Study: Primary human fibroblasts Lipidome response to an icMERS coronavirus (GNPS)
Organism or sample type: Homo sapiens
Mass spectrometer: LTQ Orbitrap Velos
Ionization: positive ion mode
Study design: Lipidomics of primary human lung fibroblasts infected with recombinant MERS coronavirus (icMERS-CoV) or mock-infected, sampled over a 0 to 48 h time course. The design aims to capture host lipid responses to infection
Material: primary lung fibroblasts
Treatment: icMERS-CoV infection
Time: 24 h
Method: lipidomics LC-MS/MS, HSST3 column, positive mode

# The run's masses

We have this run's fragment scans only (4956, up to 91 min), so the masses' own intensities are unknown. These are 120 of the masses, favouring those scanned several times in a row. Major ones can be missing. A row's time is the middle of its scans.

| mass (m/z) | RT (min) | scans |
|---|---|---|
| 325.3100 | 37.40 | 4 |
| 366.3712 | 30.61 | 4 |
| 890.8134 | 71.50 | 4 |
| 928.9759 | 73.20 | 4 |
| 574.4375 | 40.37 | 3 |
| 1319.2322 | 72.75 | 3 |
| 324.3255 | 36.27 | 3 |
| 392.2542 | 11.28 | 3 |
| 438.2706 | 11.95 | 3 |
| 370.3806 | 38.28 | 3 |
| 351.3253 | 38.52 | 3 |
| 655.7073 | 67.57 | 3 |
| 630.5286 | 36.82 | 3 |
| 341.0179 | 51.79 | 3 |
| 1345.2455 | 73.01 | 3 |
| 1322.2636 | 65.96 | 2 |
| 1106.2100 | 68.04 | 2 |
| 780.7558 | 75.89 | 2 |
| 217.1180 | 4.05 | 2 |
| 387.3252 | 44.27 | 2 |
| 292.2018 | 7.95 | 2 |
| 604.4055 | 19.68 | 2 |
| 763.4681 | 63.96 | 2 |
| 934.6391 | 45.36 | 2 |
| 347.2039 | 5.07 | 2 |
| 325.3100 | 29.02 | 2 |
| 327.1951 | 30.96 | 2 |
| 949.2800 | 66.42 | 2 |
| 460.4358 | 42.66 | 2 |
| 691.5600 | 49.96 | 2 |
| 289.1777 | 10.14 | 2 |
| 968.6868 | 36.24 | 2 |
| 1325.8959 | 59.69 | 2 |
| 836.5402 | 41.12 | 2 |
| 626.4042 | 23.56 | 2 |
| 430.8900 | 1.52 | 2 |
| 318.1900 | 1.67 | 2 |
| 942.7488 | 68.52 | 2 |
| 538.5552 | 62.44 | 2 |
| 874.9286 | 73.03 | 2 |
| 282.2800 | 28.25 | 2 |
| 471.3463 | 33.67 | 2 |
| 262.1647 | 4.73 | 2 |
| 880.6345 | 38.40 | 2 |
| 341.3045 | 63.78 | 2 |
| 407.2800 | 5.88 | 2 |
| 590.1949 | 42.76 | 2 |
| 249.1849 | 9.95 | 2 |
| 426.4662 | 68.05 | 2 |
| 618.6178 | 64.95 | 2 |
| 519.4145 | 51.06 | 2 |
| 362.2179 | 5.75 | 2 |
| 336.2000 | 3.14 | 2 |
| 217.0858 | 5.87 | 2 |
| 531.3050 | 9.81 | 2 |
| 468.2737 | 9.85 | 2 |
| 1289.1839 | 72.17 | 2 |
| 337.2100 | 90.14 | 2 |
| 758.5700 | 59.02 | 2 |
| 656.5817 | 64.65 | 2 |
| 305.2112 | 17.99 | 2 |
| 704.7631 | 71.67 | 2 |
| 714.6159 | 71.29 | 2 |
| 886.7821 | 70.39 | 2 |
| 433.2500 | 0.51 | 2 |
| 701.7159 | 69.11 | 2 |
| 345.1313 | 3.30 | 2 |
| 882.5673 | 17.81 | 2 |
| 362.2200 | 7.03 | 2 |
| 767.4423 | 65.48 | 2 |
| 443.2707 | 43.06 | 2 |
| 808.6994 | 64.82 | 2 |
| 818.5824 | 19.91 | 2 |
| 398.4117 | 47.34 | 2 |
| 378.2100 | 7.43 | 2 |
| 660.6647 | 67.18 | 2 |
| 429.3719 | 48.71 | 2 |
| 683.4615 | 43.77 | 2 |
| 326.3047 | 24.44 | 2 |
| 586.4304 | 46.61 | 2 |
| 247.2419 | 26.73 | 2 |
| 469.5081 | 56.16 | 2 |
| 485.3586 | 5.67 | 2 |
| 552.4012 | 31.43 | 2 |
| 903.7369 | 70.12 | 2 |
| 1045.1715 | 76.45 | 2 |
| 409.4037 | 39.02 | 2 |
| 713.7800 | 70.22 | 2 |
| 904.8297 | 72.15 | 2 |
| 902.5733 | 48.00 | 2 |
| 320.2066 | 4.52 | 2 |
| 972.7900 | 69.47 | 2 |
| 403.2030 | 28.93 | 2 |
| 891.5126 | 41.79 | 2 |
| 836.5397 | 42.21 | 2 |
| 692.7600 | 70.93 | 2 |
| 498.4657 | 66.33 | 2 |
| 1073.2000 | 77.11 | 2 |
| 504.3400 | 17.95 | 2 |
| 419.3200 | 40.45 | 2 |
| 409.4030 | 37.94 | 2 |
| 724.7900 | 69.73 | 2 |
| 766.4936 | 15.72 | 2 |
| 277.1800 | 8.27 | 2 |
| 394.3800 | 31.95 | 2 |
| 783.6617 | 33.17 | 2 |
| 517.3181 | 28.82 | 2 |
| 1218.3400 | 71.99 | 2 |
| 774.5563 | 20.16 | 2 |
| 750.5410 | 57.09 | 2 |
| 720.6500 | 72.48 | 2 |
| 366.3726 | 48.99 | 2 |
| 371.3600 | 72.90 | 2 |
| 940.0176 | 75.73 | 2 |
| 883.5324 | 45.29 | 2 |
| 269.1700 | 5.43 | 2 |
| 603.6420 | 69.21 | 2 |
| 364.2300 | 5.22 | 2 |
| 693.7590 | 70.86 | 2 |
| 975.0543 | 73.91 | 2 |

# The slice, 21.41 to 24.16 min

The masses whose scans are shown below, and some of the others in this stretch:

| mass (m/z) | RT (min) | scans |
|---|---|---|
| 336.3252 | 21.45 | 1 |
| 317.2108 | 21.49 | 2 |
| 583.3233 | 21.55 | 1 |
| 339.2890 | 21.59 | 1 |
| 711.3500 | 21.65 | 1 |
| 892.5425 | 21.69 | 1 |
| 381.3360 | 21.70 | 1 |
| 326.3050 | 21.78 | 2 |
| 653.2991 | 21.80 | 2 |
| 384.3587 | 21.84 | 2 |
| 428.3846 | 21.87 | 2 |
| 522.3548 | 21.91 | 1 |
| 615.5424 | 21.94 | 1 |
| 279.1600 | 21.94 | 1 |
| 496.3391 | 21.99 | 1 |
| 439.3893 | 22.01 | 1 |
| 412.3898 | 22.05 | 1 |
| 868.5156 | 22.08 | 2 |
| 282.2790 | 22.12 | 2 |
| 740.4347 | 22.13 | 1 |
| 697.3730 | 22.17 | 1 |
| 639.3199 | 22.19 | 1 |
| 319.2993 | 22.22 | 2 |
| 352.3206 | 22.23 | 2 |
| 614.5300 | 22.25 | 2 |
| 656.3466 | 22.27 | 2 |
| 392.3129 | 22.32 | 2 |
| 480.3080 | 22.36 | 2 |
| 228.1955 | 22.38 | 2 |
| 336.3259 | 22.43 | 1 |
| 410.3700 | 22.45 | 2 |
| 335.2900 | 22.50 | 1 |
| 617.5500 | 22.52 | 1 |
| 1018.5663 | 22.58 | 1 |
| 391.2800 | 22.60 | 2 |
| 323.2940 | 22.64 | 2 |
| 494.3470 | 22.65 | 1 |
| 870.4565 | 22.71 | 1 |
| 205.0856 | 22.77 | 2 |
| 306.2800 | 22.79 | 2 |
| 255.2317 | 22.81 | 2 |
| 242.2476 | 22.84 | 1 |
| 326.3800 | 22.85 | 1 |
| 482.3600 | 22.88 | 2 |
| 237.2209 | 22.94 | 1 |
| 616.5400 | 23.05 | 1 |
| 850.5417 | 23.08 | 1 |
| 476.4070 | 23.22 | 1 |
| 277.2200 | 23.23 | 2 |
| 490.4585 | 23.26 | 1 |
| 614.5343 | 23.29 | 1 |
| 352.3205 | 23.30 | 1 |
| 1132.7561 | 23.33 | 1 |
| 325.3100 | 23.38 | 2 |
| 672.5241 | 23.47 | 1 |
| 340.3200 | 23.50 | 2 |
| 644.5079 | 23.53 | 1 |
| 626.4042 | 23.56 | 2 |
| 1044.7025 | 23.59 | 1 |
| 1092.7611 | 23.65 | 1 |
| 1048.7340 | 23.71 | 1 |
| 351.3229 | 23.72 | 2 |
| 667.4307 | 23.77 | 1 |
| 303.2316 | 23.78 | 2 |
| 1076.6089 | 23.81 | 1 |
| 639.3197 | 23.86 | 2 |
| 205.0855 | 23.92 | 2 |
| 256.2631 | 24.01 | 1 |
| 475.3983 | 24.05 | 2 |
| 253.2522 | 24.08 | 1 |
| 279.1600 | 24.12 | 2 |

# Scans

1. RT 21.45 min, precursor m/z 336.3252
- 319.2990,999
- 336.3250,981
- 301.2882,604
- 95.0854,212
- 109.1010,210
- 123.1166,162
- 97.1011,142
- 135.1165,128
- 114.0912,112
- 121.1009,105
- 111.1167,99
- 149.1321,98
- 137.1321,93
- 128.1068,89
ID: Neutral losses: NH3 to 319.2990, H2O + NH3 to 301.2882. Assigned ions: 319.2990 C22H39O+, 301.2882 C22H37+, 95.0854 C7H11+. Ion formula C22H42NO+; adduct and structure open.

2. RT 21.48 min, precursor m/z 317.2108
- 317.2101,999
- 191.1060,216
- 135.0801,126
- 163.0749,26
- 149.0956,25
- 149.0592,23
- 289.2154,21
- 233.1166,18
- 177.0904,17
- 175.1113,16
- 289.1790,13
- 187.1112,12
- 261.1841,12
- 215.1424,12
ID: Assigned product ions: 191.1060 C12H15O2+, 163.0749 C10H11O2+, 135.0801 C9H11O+. Ion formula C20H29O3+; adduct and structure open.

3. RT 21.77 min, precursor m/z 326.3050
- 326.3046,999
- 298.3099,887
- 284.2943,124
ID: Fragment formulas: 298.3099 C19H40NO+, 284.2943 C18H38NO+. Ion formula C20H40NO2+; adduct and structure open.

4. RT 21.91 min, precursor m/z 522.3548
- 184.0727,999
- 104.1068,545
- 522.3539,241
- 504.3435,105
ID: Assigned ions: 184.0727 C5H15NO4P+, 104.1068 C5H14NO+. Lipid: LPC 18:1 (C26H52NO7P, [M+H]+).

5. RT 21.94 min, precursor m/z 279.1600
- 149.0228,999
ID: Tentatively Dibutyl phthalate, CCCCOC(=O)c1ccccc1C(=O)OCCCC or a related isomer (C16H22O4, [M+H]+). Class: Benzene and substituted derivatives.

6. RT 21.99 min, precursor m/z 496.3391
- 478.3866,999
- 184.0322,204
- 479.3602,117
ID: Ion formula probably C24H51NO7P+. This scan alone may not settle the call. Some main peaks are unassigned, so the spectrum may be mixed.

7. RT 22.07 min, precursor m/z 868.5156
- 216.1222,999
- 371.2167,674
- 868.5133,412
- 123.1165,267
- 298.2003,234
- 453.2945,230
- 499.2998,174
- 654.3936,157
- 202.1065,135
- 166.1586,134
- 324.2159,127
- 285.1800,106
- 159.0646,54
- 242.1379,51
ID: Fragments with one fitting formula: 166.1586 C11H20N+, 123.1165 C9H15+.

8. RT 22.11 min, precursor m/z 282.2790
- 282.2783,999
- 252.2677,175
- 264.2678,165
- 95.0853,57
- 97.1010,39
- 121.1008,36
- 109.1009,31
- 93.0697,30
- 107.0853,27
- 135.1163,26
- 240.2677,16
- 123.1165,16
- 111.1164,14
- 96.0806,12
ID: Peaks explained: 264.2678 C18H34N+, 252.2677 C17H34N+, 97.1010 C7H13+, 95.0853 C7H11+. Ion formula C18H36NO+; adduct and structure open.

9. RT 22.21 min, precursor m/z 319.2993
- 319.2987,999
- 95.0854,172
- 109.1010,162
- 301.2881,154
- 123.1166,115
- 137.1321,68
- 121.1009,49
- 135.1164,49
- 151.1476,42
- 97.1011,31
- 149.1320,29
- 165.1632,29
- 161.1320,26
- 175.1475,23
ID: Fragment formulas: 109.1010 C8H13+, 95.0854 C7H11+. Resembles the [M+H-H2O]+ spectrum of FA 18:2 (m/z 263.2369); the precursor differs by +C4H8. That gives C22H39O+. Likely change: C4H8 more (longer chain). The link is tentative.

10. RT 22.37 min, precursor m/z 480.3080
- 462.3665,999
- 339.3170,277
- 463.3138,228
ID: Ion formula C23H47NO7P+; adduct and structure open. This scan alone may not settle the call. Some main peaks are unassigned, so the spectrum may be mixed.

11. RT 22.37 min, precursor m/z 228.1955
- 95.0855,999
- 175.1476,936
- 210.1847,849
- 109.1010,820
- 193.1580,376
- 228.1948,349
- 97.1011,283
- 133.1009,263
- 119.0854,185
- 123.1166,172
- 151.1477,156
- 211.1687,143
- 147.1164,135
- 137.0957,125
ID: Assigned product ions: 175.1476 C13H19+, 95.0855 C7H11+. Ion formula C13H26NO2+; adduct and structure open. Class: Fatty Acyls.

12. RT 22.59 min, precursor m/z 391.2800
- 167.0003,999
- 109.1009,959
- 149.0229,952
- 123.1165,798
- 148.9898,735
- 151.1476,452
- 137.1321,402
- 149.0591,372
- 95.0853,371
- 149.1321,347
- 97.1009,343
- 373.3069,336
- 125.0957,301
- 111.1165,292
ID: Fragments with one fitting formula: 151.1476 C11H19+, 137.1321 C10H17+, 123.1165 C9H15+, 109.1009 C8H13+, 95.0853 C7H11+.

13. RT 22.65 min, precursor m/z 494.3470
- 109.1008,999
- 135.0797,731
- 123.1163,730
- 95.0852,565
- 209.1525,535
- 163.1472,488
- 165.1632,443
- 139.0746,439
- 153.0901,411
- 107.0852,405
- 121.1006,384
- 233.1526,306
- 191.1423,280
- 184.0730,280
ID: Fragments: 135.0797 C9H11O+, 123.1163 C9H15+, 109.1008 C8H13+, 95.0852 C7H11+. C28H48NO6+; most likely C28H44O6 as [M+NH4]+. No structure assigned.

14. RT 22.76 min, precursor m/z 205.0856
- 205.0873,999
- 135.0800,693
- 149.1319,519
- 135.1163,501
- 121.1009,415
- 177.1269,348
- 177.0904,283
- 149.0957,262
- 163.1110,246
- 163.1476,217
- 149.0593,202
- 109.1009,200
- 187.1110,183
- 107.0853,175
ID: Neutral losses: CO to 177.0904. Assigned product ions: 177.0904 C11H13O2+, 135.0800 C9H11O+, 121.1009 C9H13+. Ion formula C12H13O3+; adduct and structure open.

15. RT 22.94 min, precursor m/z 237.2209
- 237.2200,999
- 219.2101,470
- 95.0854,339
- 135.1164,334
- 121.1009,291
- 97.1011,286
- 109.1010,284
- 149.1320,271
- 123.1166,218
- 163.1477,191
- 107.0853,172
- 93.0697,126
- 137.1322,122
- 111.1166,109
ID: Fragment formulas: 219.2101 C16H27+, 95.0854 C7H11+. Ion formula C16H29O+; adduct and structure open.

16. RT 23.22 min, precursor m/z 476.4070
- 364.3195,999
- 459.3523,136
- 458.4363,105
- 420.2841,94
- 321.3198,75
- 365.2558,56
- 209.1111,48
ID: Ranked ion formulas (unconfirmed): C30H54NO3+, score 0.14.

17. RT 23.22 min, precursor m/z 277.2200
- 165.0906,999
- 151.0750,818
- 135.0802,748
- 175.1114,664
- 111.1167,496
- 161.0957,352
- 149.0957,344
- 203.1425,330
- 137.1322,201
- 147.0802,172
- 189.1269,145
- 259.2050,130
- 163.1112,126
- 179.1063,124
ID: No annotation.

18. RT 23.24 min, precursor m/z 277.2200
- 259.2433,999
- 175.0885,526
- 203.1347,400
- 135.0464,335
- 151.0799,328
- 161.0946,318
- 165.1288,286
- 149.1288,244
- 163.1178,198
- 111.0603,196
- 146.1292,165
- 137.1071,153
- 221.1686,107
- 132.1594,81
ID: Unknown.

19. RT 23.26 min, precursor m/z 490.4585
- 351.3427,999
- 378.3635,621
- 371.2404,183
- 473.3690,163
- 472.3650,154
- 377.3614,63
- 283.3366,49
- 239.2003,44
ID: Ion formula C28H56N7+; adduct and structure open. This scan alone may not settle the call. Some main peaks are unassigned, so the spectrum may be mixed.

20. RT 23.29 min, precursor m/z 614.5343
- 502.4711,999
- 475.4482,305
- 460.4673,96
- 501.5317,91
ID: Likely inorganic or metal-containing ion. This scan alone may not settle the call.

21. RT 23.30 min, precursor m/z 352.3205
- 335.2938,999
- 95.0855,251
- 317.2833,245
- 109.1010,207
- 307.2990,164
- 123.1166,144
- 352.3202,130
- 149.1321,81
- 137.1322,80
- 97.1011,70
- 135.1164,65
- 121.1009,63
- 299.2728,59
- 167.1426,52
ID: Peaks explained: 335.2938 C22H39O2+, 317.2833 C22H37O+, 307.2990 C21H39O+, 123.1166 C9H15+, 109.1010 C8H13+, 95.0855 C7H11+. Ion formula C22H42NO2+; adduct and structure open.

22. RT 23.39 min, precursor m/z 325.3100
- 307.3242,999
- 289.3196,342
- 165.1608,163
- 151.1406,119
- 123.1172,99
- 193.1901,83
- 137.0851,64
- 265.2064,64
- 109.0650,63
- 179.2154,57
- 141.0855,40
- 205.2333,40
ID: Ion formula C21H41O2+; adduct and structure open. This scan alone may not settle the call. Some main peaks are unassigned, so the spectrum may be mixed.

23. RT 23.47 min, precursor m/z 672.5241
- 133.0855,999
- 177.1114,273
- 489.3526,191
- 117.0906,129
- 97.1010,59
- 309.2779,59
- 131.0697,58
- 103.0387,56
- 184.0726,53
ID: Fragment formulas: 177.1114 C8H17O4+, 133.0855 C6H13O3+, 117.0906 C6H13O2+, 97.1010 C7H13+. Tentatively CCCCCCCCCCCCCCOCCOCCOCCOCCOCCOCCOCCOCCOCCOCCO or a related isomer (C34H70O11, [M+NH4]+). Class: Organooxygen compounds.
Ranked candidates for C34H70O11 [M+NH4]+:
  30% CCCCCCCCCCCCCCOCCOCCOCCOCCOCCOCCOCCOCCOCCOCCO
  70% not listed

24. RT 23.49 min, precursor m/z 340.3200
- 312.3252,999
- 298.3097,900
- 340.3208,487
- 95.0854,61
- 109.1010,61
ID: Assigned product ions: 312.3252 C20H42NO+, 298.3097 C19H40NO+, 109.1010 C8H13+, 95.0854 C7H11+. Ion formula C21H42NO2+; adduct and structure open.

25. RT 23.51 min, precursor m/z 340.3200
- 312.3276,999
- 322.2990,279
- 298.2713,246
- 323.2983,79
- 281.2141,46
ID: Ion formula probably C21H42NO2+.

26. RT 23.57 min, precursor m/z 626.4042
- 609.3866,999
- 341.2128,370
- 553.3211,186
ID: Ion formula C37H56NO7+; adduct and structure open. This scan alone may not settle the call.

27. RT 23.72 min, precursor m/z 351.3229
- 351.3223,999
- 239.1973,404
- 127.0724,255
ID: C19H39N6+; most likely C19H38N6 as [M+H]+. No structure assigned.
Ranked candidates for C19H38N6 [M+H]+:
  18% CC(C)(C)CC(C)(C)Nc1nc(N)nc(NC(C)(C)CC(C)(C)C)n1 (in silico)
  82% not listed

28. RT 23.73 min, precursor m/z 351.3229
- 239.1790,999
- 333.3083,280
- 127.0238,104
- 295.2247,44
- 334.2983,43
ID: Ion formula probably C19H39N6+. This scan alone may not settle the call.

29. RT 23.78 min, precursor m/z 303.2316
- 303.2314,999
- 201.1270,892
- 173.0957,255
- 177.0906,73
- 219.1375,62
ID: Fragments: 201.1270 C14H17O+, 173.0957 C12H13O+. Ion formula C20H31O2+; adduct and structure open.

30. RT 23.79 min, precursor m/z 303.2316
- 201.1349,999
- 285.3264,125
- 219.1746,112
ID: Ion formula C20H31O2+; adduct and structure open. This scan alone may not settle the call. Some main peaks are unassigned, so the spectrum may be mixed.

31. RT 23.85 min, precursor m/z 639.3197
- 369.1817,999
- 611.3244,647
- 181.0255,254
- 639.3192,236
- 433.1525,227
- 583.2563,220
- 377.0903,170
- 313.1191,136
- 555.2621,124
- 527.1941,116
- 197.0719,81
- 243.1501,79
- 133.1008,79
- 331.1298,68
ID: Neutral losses: CO to 611.3244, C4H8 to 583.2563. Fragments with one fitting formula: 133.1008 C10H13+. Ranked ion formulas (unconfirmed): C33H53O8P2+, score 0.44.

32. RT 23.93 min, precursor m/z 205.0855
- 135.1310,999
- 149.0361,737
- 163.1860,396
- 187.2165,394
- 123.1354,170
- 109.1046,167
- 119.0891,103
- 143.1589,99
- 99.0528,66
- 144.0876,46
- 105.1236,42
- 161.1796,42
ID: Ion formula C12H13O3+; adduct and structure open. This scan alone may not settle the call. Some main peaks are unassigned, so the spectrum may be mixed.

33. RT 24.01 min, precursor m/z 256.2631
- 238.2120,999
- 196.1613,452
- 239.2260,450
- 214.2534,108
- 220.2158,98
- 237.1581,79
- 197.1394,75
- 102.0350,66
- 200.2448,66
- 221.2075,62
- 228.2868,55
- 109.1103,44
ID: Neutral losses: C2H2O to 214.2534. Ion formula probably C16H34NO+. This scan alone may not settle the call.

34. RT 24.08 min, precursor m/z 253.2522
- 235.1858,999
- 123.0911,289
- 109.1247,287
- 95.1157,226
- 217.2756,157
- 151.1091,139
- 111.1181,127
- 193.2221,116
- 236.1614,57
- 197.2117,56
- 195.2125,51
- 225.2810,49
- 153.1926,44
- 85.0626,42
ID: Ion formula C17H33O+; adduct and structure open. This scan alone may not settle the call. Some main peaks are unassigned, so the spectrum may be mixed.

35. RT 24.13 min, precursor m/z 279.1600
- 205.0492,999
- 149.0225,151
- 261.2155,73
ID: Ion formula C16H23O4+; adduct and structure open. This scan alone may not settle the call. Some main peaks are unassigned, so the spectrum may be mixed.

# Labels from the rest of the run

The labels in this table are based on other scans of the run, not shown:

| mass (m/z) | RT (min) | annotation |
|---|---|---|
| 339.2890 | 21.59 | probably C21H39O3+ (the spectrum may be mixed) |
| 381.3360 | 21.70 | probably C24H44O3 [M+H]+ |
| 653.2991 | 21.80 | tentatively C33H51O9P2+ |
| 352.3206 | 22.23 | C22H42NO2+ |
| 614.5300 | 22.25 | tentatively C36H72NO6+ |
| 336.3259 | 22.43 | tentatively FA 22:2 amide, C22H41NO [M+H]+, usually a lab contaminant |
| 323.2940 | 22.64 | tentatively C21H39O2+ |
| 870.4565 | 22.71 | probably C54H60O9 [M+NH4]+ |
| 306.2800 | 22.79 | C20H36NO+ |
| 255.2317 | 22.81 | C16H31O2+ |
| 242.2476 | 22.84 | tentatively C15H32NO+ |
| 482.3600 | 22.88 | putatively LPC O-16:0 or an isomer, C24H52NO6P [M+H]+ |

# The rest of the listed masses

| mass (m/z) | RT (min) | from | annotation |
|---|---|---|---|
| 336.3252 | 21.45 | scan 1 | C22H42NO+ |
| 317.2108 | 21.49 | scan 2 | C20H29O3+ |
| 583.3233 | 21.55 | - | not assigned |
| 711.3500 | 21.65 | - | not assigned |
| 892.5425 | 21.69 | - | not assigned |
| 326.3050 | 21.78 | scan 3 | C20H40NO2+ |
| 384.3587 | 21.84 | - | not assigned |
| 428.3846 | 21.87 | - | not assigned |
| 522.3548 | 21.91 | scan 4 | LPC 18:1, C26H52NO7P [M+H]+ |
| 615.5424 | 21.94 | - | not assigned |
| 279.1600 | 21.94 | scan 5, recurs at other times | tentatively Dibutyl phthalate or an isomer, C16H22O4 [M+H]+, usually a lab contaminant (perhaps background, or a peak's tail) |
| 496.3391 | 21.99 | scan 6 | tentatively C24H51NO7P+ (the spectrum may be mixed) |
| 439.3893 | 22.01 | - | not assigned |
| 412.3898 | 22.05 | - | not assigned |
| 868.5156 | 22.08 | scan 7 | not assigned |
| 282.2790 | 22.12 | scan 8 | C18H36NO+ |
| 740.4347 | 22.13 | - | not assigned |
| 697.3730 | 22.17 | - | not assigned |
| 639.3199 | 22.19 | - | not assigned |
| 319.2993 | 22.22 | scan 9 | C22H39O+ |
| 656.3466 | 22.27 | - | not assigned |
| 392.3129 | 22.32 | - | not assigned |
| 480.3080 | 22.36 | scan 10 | probably C23H47NO7P+ (the spectrum may be mixed) |
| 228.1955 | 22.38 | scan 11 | C13H26NO2+ |
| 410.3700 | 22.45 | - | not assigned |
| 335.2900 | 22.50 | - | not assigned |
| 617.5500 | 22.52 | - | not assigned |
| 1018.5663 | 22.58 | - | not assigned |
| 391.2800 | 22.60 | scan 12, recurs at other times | not assigned (perhaps background, or a peak's tail) |
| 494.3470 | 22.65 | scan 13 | probably C28H44O6 [M+NH4]+ |
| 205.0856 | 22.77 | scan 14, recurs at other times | probably C12H13O3+ (perhaps background, or a peak's tail) |
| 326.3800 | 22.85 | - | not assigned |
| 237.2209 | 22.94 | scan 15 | C16H29O+ |
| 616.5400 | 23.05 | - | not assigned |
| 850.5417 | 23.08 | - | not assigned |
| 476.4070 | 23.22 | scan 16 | not assigned |
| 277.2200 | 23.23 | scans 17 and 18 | not assigned |
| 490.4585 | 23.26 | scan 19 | probably C28H56N7+ (the spectrum may be mixed) |
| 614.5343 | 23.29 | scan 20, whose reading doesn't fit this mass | not assigned |
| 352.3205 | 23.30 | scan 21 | C22H42NO2+ |
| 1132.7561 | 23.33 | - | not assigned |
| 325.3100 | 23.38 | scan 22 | probably C21H41O2+ (the spectrum may be mixed) |
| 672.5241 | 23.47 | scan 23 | tentatively CCCCCCCCCCCCCCOCCOCCOCCOCCOCCOCCOCCOCCOCCOCCO or an isomer, C34H70O11 [M+NH4]+, usually a lab contaminant |
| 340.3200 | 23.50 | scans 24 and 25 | C21H42NO2+ |
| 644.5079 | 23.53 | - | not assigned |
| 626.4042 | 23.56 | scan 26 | probably C37H56NO7+ |
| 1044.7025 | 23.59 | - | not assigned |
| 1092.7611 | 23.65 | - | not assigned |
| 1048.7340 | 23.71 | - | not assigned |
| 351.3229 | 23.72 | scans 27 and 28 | probably C19H38N6 [M+H]+ |
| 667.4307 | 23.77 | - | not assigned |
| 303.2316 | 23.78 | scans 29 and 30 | C20H31O2+ |
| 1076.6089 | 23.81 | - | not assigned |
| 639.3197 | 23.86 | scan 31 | not assigned |
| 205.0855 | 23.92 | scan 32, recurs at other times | probably C12H13O3+ (the spectrum may be mixed) (perhaps background, or a peak's tail) |
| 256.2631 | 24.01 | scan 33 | tentatively C16H34NO+ |
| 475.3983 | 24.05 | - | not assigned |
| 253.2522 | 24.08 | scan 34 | probably C17H33O+ (the spectrum may be mixed) |
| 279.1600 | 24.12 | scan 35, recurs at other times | probably C16H23O4+ (the spectrum may be mixed) (perhaps background, or a peak's tail) |